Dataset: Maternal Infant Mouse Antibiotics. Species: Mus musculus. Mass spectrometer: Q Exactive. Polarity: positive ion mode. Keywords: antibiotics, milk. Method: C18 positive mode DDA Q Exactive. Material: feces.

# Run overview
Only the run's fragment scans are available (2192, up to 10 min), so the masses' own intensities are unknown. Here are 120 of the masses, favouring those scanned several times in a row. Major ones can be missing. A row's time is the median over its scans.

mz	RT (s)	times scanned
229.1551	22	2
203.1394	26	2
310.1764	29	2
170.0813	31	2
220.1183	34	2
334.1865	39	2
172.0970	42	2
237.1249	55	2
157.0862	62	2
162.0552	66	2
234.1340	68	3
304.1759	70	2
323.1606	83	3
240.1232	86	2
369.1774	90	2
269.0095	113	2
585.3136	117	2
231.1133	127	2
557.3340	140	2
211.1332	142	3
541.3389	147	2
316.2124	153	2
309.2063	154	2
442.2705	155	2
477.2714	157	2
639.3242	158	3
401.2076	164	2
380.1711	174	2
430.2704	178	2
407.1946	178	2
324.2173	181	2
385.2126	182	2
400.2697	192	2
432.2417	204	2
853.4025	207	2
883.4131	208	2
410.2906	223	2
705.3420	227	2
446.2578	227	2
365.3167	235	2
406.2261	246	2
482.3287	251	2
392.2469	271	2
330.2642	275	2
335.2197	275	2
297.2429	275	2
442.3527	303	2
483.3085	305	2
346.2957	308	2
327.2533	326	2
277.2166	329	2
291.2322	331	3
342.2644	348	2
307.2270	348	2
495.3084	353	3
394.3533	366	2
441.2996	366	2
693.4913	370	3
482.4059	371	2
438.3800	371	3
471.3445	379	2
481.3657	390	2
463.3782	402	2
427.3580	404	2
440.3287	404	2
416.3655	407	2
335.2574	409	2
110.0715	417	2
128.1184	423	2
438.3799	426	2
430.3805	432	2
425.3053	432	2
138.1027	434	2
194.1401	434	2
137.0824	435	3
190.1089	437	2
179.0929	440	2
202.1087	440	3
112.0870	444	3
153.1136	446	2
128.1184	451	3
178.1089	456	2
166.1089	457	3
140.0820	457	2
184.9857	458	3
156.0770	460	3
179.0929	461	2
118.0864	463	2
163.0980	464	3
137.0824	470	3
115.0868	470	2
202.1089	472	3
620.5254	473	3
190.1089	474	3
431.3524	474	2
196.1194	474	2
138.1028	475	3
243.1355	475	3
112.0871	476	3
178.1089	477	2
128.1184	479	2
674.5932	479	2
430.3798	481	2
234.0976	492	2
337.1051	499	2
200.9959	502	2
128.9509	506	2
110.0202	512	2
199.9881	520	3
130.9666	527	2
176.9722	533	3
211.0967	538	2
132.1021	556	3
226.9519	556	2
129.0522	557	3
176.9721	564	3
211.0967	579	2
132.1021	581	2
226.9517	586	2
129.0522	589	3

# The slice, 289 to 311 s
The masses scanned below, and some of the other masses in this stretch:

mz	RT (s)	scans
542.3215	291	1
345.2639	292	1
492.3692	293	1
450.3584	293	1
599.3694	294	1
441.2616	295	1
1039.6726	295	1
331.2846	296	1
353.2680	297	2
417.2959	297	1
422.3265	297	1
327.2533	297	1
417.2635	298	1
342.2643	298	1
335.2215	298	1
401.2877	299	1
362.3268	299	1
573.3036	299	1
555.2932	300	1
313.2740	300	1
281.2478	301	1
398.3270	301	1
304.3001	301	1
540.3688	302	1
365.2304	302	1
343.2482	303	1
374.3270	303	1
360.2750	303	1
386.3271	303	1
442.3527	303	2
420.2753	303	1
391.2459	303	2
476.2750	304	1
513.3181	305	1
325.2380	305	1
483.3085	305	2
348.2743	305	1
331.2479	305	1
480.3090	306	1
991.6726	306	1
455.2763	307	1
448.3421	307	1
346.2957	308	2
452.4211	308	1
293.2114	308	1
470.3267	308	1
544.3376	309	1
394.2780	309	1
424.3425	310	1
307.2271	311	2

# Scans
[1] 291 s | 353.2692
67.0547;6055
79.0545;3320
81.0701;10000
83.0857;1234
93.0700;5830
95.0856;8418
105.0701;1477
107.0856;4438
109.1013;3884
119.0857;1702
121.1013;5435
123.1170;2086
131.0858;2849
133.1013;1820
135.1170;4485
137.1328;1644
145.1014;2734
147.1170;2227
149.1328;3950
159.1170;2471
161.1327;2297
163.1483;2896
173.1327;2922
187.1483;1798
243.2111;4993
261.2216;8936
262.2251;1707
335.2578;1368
A weak lead: MG 18:3, C21H36O4, [M+H]+. Estimated probability 0.57.
Annotated peaks:
335.2578: C21H35O3+
261.2216: C18H29O+
243.2111: C18H27+
187.1483: C14H19+
173.1327: C13H17+
163.1483: C12H19+
161.1327: C12H17+
159.1170: C12H15+
149.1328: C11H17+
147.1170: C11H15+
145.1014: C11H13+
137.1328: C10H17+
135.1170: C10H15+
133.1013: C10H13+
131.0858: C10H11+
123.1170: C9H15+
119.0857: C9H11+
109.1013: C8H13+
107.0856: C8H11+
105.0701: C8H9+
95.0856: C7H11+
93.0700: C7H9+
83.0857: C6H11+
81.0701: C6H9+
79.0545: C6H7+
67.0547: C5H7+

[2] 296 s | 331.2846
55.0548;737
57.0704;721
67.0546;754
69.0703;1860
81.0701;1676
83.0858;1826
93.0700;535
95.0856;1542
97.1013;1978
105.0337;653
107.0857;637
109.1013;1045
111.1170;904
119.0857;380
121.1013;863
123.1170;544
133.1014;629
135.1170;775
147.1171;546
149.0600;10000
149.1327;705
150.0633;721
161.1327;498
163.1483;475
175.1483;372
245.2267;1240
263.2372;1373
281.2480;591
Likely formula C19H38O4 ([M+H]+, ion C19H39O4+). Estimated probability 0.99.
Structure candidates for C19H38O4 [M+H]+, most likely first:
14% methyl 9,18-dihydroxyoctadecanoate, COC(=O)CCCCCCCC(O)CCCCCCCCCO
13% methyl 10,18-dihydroxyoctadecanoate, COC(=O)CCCCCCCCC(O)CCCCCCCCO
4% methyl 9,10-dihydroxyoctadecanoate, CCCCCCCCC(O)C(O)CCCCCCCC(=O)OC
69% not listed
Annotated peaks:
281.2480: C18H33O2+
263.2372: C18H31O+
245.2267: C18H29+
163.1483: C12H19+
161.1327: C12H17+
149.1327: C11H17+
147.1171: C11H15+
135.1170: C10H15+
133.1014: C10H13+
123.1170: C9H15+
111.1170: C8H15+
109.1013: C8H13+
107.0857: C8H11+
97.1013: C7H13+
95.0856: C7H11+
93.0700: C7H9+
83.0858: C6H11+
81.0701: C6H9+
69.0703: C5H9+
67.0546: C5H7+
57.0704: C4H9+
55.0548: C4H7+

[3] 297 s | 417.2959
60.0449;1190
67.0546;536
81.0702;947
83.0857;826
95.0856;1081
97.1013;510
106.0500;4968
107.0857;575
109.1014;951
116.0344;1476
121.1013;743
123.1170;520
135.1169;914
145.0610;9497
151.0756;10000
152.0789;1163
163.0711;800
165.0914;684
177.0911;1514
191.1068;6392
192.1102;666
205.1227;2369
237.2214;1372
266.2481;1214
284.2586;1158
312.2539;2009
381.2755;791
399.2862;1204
Likely formula C21H40N2O6 ([M+H]+, ion C21H41N2O6+). Estimated probability 0.99.
Structure candidates for C21H40N2O6 [M+H]+, most likely first:
13% CCCCCCCCCCCCCC(O)CC(=O)NCC(=O)NC(CO)C(=O)O (in silico)
6% CC(C)CCCCCCCCCCC(O)CC(=O)NCC(=O)NC(CO)C(=O)O (in silico)
81% not listed
Annotated peaks:
399.2862: C21H39N2O5+
381.2755: C21H37N2O4+
312.2539: C18H34NO3+
284.2586: C17H34NO2+
266.2481: C17H32NO+
237.2214: C16H29O+
205.1227: C13H17O2+
191.1068: C12H15O2+
177.0911: C11H13O2+
165.0914: C10H13O2+
163.0711: C5H11N2O4+
151.0756: C9H11O2+
145.0610: C5H9N2O3+
135.1169: C10H15+
123.1170: C9H15+
116.0344: C4H6NO3+
109.1014: C8H13+
107.0857: C8H11+
106.0500: C3H8NO3+
97.1013: C7H13+
95.0856: C7H11+
83.0857: C6H11+
81.0702: C6H9+
67.0546: C5H7+
60.0449: C2H6NO+

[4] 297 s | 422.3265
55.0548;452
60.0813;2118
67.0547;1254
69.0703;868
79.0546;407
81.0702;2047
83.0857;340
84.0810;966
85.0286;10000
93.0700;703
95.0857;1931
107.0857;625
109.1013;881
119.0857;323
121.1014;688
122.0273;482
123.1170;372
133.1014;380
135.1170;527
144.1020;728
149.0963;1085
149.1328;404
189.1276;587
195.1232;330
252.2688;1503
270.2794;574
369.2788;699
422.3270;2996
Ion formula C25H44NO4+; adduct and structure open. Estimated probability 1.00.
Annotated peaks:
422.3270: precursor
369.2788: C25H37O2+
270.2794: C17H36NO+
252.2688: C17H34N+
189.1276: C13H17O+
149.1328: C11H17+
149.0963: C10H13O+
144.1020: C7H14NO2+
135.1170: C10H15+
109.1013: C8H13+
107.0857: C8H11+
95.0857: C7H11+
93.0700: C7H9+
85.0286: C4H5O2+
84.0810: C5H10N+
81.0702: C6H9+
79.0546: C6H7+
69.0703: C5H9+
67.0547: C5H7+
60.0813: C3H10N+
55.0548: C4H7+

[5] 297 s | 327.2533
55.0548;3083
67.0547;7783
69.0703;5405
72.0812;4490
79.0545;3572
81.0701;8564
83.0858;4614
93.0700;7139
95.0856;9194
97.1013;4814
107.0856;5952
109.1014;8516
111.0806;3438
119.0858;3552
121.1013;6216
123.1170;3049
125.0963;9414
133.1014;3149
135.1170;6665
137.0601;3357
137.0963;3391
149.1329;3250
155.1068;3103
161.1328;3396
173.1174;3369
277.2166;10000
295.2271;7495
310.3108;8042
Likely formula C19H34O4 ([M+H]+, ion C19H35O4+). Estimated probability 0.88.
Annotated peaks:
295.2271: C18H31O3+
277.2166: C18H29O2+
173.1174: C9H17O3+
161.1328: C12H17+
155.1068: C9H15O2+
149.1329: C11H17+
137.0963: C9H13O+
137.0601: C8H9O2+
135.1170: C10H15+
133.1014: C10H13+
125.0963: C8H13O+
123.1170: C9H15+
119.0858: C9H11+
111.0806: C7H11O+
109.1014: C8H13+
107.0856: C8H11+
97.1013: C7H13+
95.0856: C7H11+
93.0700: C7H9+
83.0858: C6H11+
81.0701: C6H9+
79.0545: C6H7+
69.0703: C5H9+
67.0547: C5H7+
55.0548: C4H7+

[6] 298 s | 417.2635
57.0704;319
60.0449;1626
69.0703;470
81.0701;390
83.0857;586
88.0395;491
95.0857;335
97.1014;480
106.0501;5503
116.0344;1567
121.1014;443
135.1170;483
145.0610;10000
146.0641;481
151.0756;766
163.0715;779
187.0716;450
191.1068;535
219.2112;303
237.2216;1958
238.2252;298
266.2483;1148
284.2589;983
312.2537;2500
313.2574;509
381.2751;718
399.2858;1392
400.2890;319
By mass alone: 151.0756 C9H11O2+, 145.0610 C5H9N2O3+, 116.0344 C4H6NO3+, 106.0501 C3H8NO3+, 83.0857 C6H11+, 60.0449 C2H6NO+.

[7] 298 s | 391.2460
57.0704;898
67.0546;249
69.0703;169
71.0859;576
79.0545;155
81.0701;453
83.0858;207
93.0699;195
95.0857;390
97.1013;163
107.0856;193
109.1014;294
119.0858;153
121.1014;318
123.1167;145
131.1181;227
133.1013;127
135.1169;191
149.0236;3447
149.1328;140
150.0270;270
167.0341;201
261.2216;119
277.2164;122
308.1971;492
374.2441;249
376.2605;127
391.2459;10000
Tentative composition C21H36NaO5+. Estimated probability 0.80.
Structure candidates for C21H36O5 [M+Na]+, most likely first:
9% 1,4r-diacetoxy-2r-hydroxy-n-heptadec-16-yne, C#CCCCCCCCCCCCC(CC(O)COC(C)=O)OC(C)=O
5% [(2R,4R)-2-acetyloxy-1-hydroxyheptadec-16-yn-4-yl] acetate, C#CCCCCCCCCCCCC(CC(CO)OC(C)=O)OC(C)=O
86% not listed
Annotated peaks:
391.2459: precursor
167.0341: C8H7O4+
149.1328: C11H17+
149.0236: C8H5O3+
135.1169: C10H15+
123.1167: C9H15+
119.0858: C9H11+
109.1014: C8H13+
107.0856: C8H11+
97.1013: C7H13+
95.0857: C7H11+
93.0699: C7H9+
83.0858: C6H11+
81.0701: C6H9+
79.0545: C6H7+
71.0859: C5H11+
69.0703: C5H9+
67.0546: C5H7+
57.0704: C4H9+

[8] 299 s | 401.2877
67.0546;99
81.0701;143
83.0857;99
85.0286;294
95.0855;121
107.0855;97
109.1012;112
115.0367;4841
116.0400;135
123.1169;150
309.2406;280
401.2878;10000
Tentative composition C20H42NaO6+. Estimated probability 0.68.
Annotated peaks:
401.2878: precursor
309.2406: C17H34NaO3+
115.0367: C3H8NaO3+
85.0286: C4H5O2+

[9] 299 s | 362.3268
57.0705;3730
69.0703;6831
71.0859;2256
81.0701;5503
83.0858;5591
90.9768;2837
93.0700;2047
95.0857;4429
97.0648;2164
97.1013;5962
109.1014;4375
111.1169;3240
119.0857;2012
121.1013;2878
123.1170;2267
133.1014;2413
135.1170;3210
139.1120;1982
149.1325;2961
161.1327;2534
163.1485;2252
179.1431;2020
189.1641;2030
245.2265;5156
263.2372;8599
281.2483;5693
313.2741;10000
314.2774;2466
Likely formula C20H40O4 ([M+NH4]+, ion C20H44NO4+). Estimated probability 0.99.
Structure candidates for C20H40O4 [M+NH4]+, most likely first:
8% 9,10-dimethoxyoctadecanoic acid, CCCCCCCCC(OC)C(CCCCCCCC(=O)O)OC
5% 10,12-dimethoxyoctadecanoic acid, CCCCCCC(CC(CCCCCCCCC(=O)O)OC)OC
87% not listed
Annotated peaks:
313.2741: C19H37O3+
281.2483: C18H33O2+
263.2372: C18H31O+
245.2265: C18H29+
189.1641: C14H21+
179.1431: C12H19O+
163.1485: C12H19+
161.1327: C12H17+
149.1325: C11H17+
139.1120: C9H15O+
135.1170: C10H15+
133.1014: C10H13+
123.1170: C9H15+
119.0857: C9H11+
111.1169: C8H15+
109.1014: C8H13+
97.1013: C7H13+
97.0648: C6H9O+
95.0857: C7H11+
93.0700: C7H9+
83.0858: C6H11+
81.0701: C6H9+
71.0859: C5H11+
69.0703: C5H9+
57.0705: C4H9+

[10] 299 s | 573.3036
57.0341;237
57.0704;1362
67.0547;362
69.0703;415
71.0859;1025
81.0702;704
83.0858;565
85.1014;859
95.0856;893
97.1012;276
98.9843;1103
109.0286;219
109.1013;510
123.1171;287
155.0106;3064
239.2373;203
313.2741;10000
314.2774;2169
Probably LPI 16:0, C25H49O12P, as [M+H]+. Estimated probability 0.78.
Annotated peaks:
313.2741: C19H37O3+
155.0106: C3H8O5P+
109.1013: C8H13+
98.9843: H4O4P+
95.0856: C7H11+
85.1014: C6H13+
83.0858: C6H11+
81.0702: C6H9+
71.0859: C5H11+
69.0703: C5H9+
57.0704: C4H9+

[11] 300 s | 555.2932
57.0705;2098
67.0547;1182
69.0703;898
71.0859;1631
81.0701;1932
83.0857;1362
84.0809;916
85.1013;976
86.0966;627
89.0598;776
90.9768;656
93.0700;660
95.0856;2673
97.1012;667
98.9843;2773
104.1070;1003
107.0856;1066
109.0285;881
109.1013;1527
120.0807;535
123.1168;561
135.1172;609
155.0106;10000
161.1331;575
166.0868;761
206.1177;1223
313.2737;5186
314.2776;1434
Comes out with scan 10, and the two masses fit one molecule, C25H49O12P, as [M+H]+ there and [M+H-H2O]+ here. Probably LPI 16:0, C25H49O12P, as [M+H-H2O]+. Estimated probability 0.78.
Annotated peaks:
313.2737: C19H37O3+
161.1331: C12H17+
155.0106: C3H8O5P+
135.1172: C10H15+
123.1168: C9H15+
109.1013: C8H13+
109.0285: C6H5O2+
107.0856: C8H11+
98.9843: H4O4P+
97.1012: C7H13+
95.0856: C7H11+
93.0700: C7H9+
89.0598: C4H9O2+
85.1013: C6H13+
83.0857: C6H11+
81.0701: C6H9+
71.0859: C5H11+
69.0703: C5H9+
67.0547: C5H7+
57.0705: C4H9+

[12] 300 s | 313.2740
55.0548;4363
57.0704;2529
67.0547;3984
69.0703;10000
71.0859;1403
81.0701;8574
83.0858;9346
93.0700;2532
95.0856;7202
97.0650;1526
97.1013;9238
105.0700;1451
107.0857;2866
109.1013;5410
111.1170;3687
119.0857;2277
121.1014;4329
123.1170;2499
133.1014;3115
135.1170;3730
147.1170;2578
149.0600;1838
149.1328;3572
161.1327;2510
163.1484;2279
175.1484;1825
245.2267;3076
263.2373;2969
Appears at about the same time as scan 2, and together they fit one molecule, C19H38O4, as [M+H]+ there and [M+H-H2O]+ here. The ion is then C19H37O3+.
Annotated peaks:
263.2373: C18H31O+
245.2267: C18H29+
163.1484: C12H19+
161.1327: C12H17+
149.1328: C11H17+
147.1170: C11H15+
135.1170: C10H15+
133.1014: C10H13+
123.1170: C9H15+
119.0857: C9H11+
111.1170: C8H15+
109.1013: C8H13+
107.0857: C8H11+
105.0700: C8H9+
97.1013: C7H13+
97.0650: C6H9O+
95.0856: C7H11+
93.0700: C7H9+
83.0858: C6H11+
81.0701: C6H9+
71.0859: C5H11+
69.0703: C5H9+
67.0547: C5H7+
57.0704: C4H9+
55.0548: C4H7+

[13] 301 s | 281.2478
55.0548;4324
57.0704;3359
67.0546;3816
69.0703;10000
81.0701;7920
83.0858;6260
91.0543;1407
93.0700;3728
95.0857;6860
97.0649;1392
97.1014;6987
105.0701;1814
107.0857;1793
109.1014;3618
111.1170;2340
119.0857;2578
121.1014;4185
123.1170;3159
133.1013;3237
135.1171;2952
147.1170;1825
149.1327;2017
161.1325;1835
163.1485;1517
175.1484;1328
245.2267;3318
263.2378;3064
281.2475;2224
Ion formula C18H33O2+; adduct and structure open. Estimated probability 1.00. Class: Fatty Acyls.
Annotated peaks:
281.2475: precursor
263.2378: C18H31O+
245.2267: C18H29+
163.1485: C12H19+
149.1327: C11H17+
147.1170: C11H15+
135.1171: C10H15+
133.1013: C10H13+
123.1170: C9H15+
119.0857: C9H11+
111.1170: C8H15+
109.1014: C8H13+
107.0857: C8H11+
105.0701: C8H9+
97.1014: C7H13+
97.0649: C6H9O+
95.0857: C7H11+
93.0700: C7H9+
91.0543: C7H7+
83.0858: C6H11+
81.0701: C6H9+
69.0703: C5H9+
67.0546: C5H7+
57.0704: C4H9+
55.0548: C4H7+

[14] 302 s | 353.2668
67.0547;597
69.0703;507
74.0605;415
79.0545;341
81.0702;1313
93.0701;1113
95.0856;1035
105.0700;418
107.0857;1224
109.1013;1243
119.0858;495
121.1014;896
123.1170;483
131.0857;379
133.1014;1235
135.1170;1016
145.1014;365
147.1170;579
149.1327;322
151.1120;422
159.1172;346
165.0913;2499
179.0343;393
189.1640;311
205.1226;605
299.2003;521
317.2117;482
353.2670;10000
Comes out with scan 2, and together they fit one molecule, C19H38O4, as [M+H]+ there and [M+Na]+ here. The ion is then C19H38NaO4+.
Annotated peaks:
353.2670: precursor
189.1640: C14H21+
159.1172: C12H15+
151.1120: C10H15O+
149.1327: C11H17+
147.1170: C11H15+
145.1014: C11H13+
135.1170: C10H15+
133.1014: C10H13+
131.0857: C10H11+
123.1170: C9H15+
119.0858: C9H11+
109.1013: C8H13+
107.0857: C8H11+
105.0700: C8H9+
95.0856: C7H11+
93.0701: C7H9+
81.0702: C6H9+
79.0545: C6H7+
69.0703: C5H9+
67.0547: C5H7+

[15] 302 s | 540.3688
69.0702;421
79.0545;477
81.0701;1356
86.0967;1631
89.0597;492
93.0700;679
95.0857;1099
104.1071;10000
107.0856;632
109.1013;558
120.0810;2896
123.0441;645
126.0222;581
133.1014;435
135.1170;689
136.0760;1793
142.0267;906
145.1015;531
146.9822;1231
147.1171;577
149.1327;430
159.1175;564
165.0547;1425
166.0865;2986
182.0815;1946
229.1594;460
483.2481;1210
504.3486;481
Likely formula C33H49NO5 ([M+H]+, ion C33H50NO5+). Estimated probability 0.94.
Structure candidates for C33H49NO5 [M+H]+, most likely first:
9% Phe-DCA, CC(CCC(=O)NC(Cc1ccccc1)C(=O)O)C1CCC2C3CCC4CC(O)CCC4(C)C3CC(O)C12C
7% Phenylalanine conjugated chenodeoxycholic acid, CC(CCC(=O)NC(Cc1ccccc1)C(=O)O)C1CCC2C3C(O)CC4CC(O)CCC4(C)C3CCC12C
84% not listed
Annotated peaks:
504.3486: C33H46NO3+
229.1594: C16H21O+
182.0815: C9H12NO3+
166.0865: C9H12NO2+
165.0547: C9H9O3+
159.1175: C12H15+
149.1327: C11H17+
147.1171: C11H15+
145.1015: C11H13+
136.0760: C8H10NO+
135.1170: C10H15+
133.1014: C10H13+
123.0441: C7H7O2+
120.0810: C8H10N+
109.1013: C8H13+
107.0856: C8H11+
104.1071: C5H14NO+
95.0857: C7H11+
93.0700: C7H9+
86.0967: C5H12N+
81.0701: C6H9+
79.0545: C6H7+
69.0702: C5H9+

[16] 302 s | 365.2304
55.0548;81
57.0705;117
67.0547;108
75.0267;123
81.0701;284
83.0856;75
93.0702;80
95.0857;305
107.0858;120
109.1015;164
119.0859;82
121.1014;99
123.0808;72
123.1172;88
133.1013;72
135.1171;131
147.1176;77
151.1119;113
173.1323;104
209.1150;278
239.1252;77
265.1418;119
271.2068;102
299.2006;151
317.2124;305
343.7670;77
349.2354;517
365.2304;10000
Tentative composition C19H34NaO5+. Estimated probability 0.53.
Annotated peaks:
365.2304: precursor
271.2068: C19H27O+
265.1418: C13H22NaO4+
239.1252: C11H20NaO4+
209.1150: C10H18NaO3+
173.1323: C13H17+
151.1119: C10H15O+
147.1176: C11H15+
135.1171: C10H15+
133.1013: C10H13+
123.1172: C9H15+
123.0808: C8H11O+
119.0859: C9H11+
109.1015: C8H13+
107.0858: C8H11+
95.0857: C7H11+
93.0702: C7H9+
83.0856: C6H11+
81.0701: C6H9+
67.0547: C5H7+
57.0705: C4H9+
55.0548: C4H7+

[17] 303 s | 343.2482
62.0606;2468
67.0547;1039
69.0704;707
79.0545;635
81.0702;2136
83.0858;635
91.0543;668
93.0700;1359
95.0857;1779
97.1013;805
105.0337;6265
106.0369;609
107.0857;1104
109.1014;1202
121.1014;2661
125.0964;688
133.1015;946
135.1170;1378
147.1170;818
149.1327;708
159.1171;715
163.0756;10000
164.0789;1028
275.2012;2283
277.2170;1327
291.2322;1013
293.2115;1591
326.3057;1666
Likely formula C19H34O5 ([M+H]+, ion C19H35O5+). Estimated probability 0.79.
Annotated peaks:
293.2115: C18H29O3+
277.2170: C18H29O2+
275.2012: C18H27O2+
163.0756: C10H11O2+
159.1171: C12H15+
149.1327: C11H17+
147.1170: C11H15+
135.1170: C10H15+
133.1015: C10H13+
125.0964: C8H13O+
109.1014: C8H13+
107.0857: C8H11+
105.0337: C7H5O+
97.1013: C7H13+
95.0857: C7H11+
93.0700: C7H9+
91.0543: C7H7+
83.0858: C6H11+
81.0702: C6H9+
79.0545: C6H7+
69.0704: C5H9+
67.0547: C5H7+

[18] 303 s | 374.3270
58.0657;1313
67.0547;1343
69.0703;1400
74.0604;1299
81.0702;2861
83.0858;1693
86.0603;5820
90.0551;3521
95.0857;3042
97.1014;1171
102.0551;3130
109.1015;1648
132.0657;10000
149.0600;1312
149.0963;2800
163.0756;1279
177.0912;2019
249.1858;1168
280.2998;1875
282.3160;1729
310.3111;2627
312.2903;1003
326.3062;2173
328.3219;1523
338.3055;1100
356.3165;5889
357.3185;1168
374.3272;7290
Likely formula C21H43NO4 ([M+H]+, ion C21H44NO4+). Estimated probability 0.95. Class: Carboxylic acids and derivatives.
Structure candidates for C21H43NO4 [M+H]+, most likely first:
20% CCCCCCCCCCCCCCCC(O)C(CO)NC(C)C(=O)O (in silico)
80% not listed
Annotated peaks:
374.3272: precursor
356.3165: C21H42NO3+
338.3055: C21H40NO2+
328.3219: C20H42NO2+
326.3062: C20H40NO2+
312.2903: C19H38NO2+
310.3111: C20H40NO+
282.3160: C19H40N+
280.2998: C19H38N+
149.0963: C10H13O+
132.0657: C5H10NO3+
109.1015: C8H13+
102.0551: C4H8NO2+
97.1014: C7H13+
95.0857: C7H11+
90.0551: C3H8NO2+
86.0603: C4H8NO+
83.0858: C6H11+
81.0702: C6H9+
74.0604: C3H8NO+
69.0703: C5H9+
67.0547: C5H7+
58.0657: C3H8N+

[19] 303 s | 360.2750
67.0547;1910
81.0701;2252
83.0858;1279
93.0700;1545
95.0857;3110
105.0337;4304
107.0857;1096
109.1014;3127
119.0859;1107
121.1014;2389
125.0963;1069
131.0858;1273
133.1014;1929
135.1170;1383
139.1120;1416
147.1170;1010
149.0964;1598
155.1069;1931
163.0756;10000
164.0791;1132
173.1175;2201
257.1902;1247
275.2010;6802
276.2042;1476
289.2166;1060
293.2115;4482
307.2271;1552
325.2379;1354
Elutes with scan 17, and the two masses fit one molecule, C19H34O5, as [M+H]+ there and [M+NH4]+ here. So this ion is probably C19H38NO5+.
Annotated peaks:
325.2379: C19H33O4+
307.2271: C19H31O3+
293.2115: C18H29O3+
289.2166: C19H29O2+
275.2010: C18H27O2+
257.1902: C18H25O+
173.1175: C9H17O3+
163.0756: C10H11O2+
155.1069: C9H15O2+
149.0964: C10H13O+
147.1170: C11H15+
139.1120: C9H15O+
135.1170: C10H15+
133.1014: C10H13+
131.0858: C10H11+
125.0963: C8H13O+
119.0859: C9H11+
109.1014: C8H13+
107.0857: C8H11+
105.0337: C7H5O+
95.0857: C7H11+
93.0700: C7H9+
83.0858: C6H11+
81.0701: C6H9+
67.0547: C5H7+

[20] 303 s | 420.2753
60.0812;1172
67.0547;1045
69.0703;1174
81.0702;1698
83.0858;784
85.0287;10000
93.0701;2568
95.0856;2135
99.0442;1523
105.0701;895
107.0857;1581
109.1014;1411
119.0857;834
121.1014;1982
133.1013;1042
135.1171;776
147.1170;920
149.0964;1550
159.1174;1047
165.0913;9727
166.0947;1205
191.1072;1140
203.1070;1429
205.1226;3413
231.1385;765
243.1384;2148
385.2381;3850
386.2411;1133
Ion formula C24H38NO5+; adduct and structure open. Estimated probability 1.00. Class: Prenol lipids.
Annotated peaks:
385.2381: C24H33O4+
243.1384: C16H19O2+
231.1385: C15H19O2+
205.1226: C13H17O2+
203.1070: C13H15O2+
191.1072: C12H15O2+
165.0913: C10H13O2+
159.1174: C12H15+
149.0964: C10H13O+
147.1170: C11H15+
135.1171: C10H15+
133.1013: C10H13+
119.0857: C9H11+
109.1014: C8H13+
107.0857: C8H11+
105.0701: C8H9+
99.0442: C5H7O2+
95.0856: C7H11+
93.0701: C7H9+
85.0287: C4H5O2+
83.0858: C6H11+
81.0702: C6H9+
69.0703: C5H9+
67.0547: C5H7+

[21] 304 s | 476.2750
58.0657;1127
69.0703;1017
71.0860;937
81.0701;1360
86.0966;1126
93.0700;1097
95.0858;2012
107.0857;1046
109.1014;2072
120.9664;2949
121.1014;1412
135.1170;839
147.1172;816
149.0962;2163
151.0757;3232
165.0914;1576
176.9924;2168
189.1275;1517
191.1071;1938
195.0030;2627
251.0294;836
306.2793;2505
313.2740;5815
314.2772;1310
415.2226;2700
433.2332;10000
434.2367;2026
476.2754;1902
Probably LPE 16:0, C21H44NO7P, as [M+Na]+. Estimated probability 0.88.
Annotated peaks:
476.2754: precursor
433.2332: C19H39NaO7P+
415.2226: C19H37NaO6P+
313.2740: C19H37O3+
306.2793: C20H36NO+
251.0294: C6H13NaO7P+
195.0030: C3H9NaO6P+
191.1071: C12H15O2+
189.1275: C13H17O+
176.9924: C3H7NaO5P+
165.0914: C10H13O2+
151.0757: C9H11O2+
149.0962: C10H13O+
147.1172: C11H15+
135.1170: C10H15+
109.1014: C8H13+
107.0857: C8H11+
95.0858: C7H11+
93.0700: C7H9+
86.0966: C5H12N+
81.0701: C6H9+
71.0860: C5H11+
69.0703: C5H9+
58.0657: C3H8N+

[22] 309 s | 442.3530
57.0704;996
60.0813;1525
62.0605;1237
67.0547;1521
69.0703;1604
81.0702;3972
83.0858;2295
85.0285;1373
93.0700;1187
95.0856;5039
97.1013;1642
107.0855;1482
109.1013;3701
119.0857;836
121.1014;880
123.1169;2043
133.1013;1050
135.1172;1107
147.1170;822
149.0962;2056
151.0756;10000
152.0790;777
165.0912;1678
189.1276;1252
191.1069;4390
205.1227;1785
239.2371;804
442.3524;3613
Ion formula C25H48NO5+; adduct and structure open. Estimated probability 0.92.
Annotated peaks:
442.3524: precursor
239.2371: C16H31O+
205.1227: C13H17O2+
191.1069: C12H15O2+
189.1276: C13H17O+
165.0912: C10H13O2+
151.0756: C9H11O2+
149.0962: C10H13O+
147.1170: C11H15+
135.1172: C10H15+
133.1013: C10H13+
123.1169: C9H15+
119.0857: C9H11+
109.1013: C8H13+
107.0855: C8H11+
97.1013: C7H13+
95.0856: C7H11+
93.0700: C7H9+
85.0285: C4H5O2+
83.0858: C6H11+
81.0702: C6H9+
69.0703: C5H9+
67.0547: C5H7+
62.0605: C2H8NO+
60.0813: C3H10N+
57.0704: C4H9+

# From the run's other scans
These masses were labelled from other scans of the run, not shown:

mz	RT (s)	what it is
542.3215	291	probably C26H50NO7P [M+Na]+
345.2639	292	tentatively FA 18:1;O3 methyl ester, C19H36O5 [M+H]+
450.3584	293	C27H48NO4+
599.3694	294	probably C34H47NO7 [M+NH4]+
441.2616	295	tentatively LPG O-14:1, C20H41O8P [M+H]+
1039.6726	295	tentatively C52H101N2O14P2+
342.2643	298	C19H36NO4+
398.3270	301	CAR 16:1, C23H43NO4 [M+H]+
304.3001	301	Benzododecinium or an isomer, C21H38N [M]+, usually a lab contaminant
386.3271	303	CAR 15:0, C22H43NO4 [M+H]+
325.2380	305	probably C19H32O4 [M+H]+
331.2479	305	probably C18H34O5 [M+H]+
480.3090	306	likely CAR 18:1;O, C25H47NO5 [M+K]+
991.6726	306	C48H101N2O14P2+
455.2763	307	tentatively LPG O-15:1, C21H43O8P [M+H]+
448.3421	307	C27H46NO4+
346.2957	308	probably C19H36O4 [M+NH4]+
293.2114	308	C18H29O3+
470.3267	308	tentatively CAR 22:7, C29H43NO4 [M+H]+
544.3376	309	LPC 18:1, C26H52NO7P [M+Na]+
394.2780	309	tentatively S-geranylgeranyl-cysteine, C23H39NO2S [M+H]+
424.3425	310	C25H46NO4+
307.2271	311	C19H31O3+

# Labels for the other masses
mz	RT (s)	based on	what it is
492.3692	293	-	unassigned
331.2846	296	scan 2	probably C19H38O4 [M+H]+
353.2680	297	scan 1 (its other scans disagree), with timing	tentatively MG 18:3, C21H36O4 [M+H]+, though it may just be [M+Na]+ of the molecule that gives 331.2846 (C19H38O4)
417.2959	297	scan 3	probably C21H40N2O6 [M+H]+
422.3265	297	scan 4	C25H44NO4+
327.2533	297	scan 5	probably C19H34O4 [M+H]+
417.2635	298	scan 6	unassigned
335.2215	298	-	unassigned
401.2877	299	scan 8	tentatively C20H42NaO6+
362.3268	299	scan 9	probably C20H40O4 [M+NH4]+
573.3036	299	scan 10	likely LPI 16:0, C25H49O12P [M+H]+
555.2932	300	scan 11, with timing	probably [M+H-H2O]+ of the molecule that gives 573.3036 (likely LPI 16:0)
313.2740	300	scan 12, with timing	probably [M+H-H2O]+ of the molecule that gives 331.2846 (C19H38O4)
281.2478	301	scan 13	C18H33O2+
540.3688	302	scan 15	probably C33H49NO5 [M+H]+
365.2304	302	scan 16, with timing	probably [M+Na]+ of the molecule that gives 343.2482 (C19H34O5)
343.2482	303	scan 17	probably C19H34O5 [M+H]+
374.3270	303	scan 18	probably C21H43NO4 [M+H]+
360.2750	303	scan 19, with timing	probably [M+NH4]+ of the molecule that gives 343.2482 (C19H34O5)
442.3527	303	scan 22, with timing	probably [M+H]+ of the molecule that gives 480.3090 (likely CAR 18:1;O)
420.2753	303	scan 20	C24H38NO5+
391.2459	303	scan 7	tentatively C21H36NaO5+
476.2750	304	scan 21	likely LPE 16:0, C21H44NO7P [M+Na]+
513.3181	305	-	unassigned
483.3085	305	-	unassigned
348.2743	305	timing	probably [M+NH4]+ of the molecule that gives 331.2479 (C18H34O5)
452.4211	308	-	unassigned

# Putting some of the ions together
- At 296 s, 2 masses probably come from one molecule, C19H38O4: 331.2846 [M+H]+ and 313.2740 [M+H-H2O]+.
- At 299 s, 2 masses probably come from one molecule, likely LPI 16:0 (C25H49O12P): 573.3036 [M+H]+ and 555.2932 [M+H-H2O]+.
- At 303 s, 3 masses probably come from one molecule, C19H34O5: 343.2482 [M+H]+, 365.2304 [M+Na]+ and 360.2750 [M+NH4]+.
- At 305 s, 2 masses probably come from one molecule, C18H34O5: 331.2479 [M+H]+ and 348.2743 [M+NH4]+.
- At 306 s, 2 masses probably come from one molecule, likely CAR 18:1;O (C25H47NO5): 480.3090 [M+K]+ and 442.3527 [M+H]+.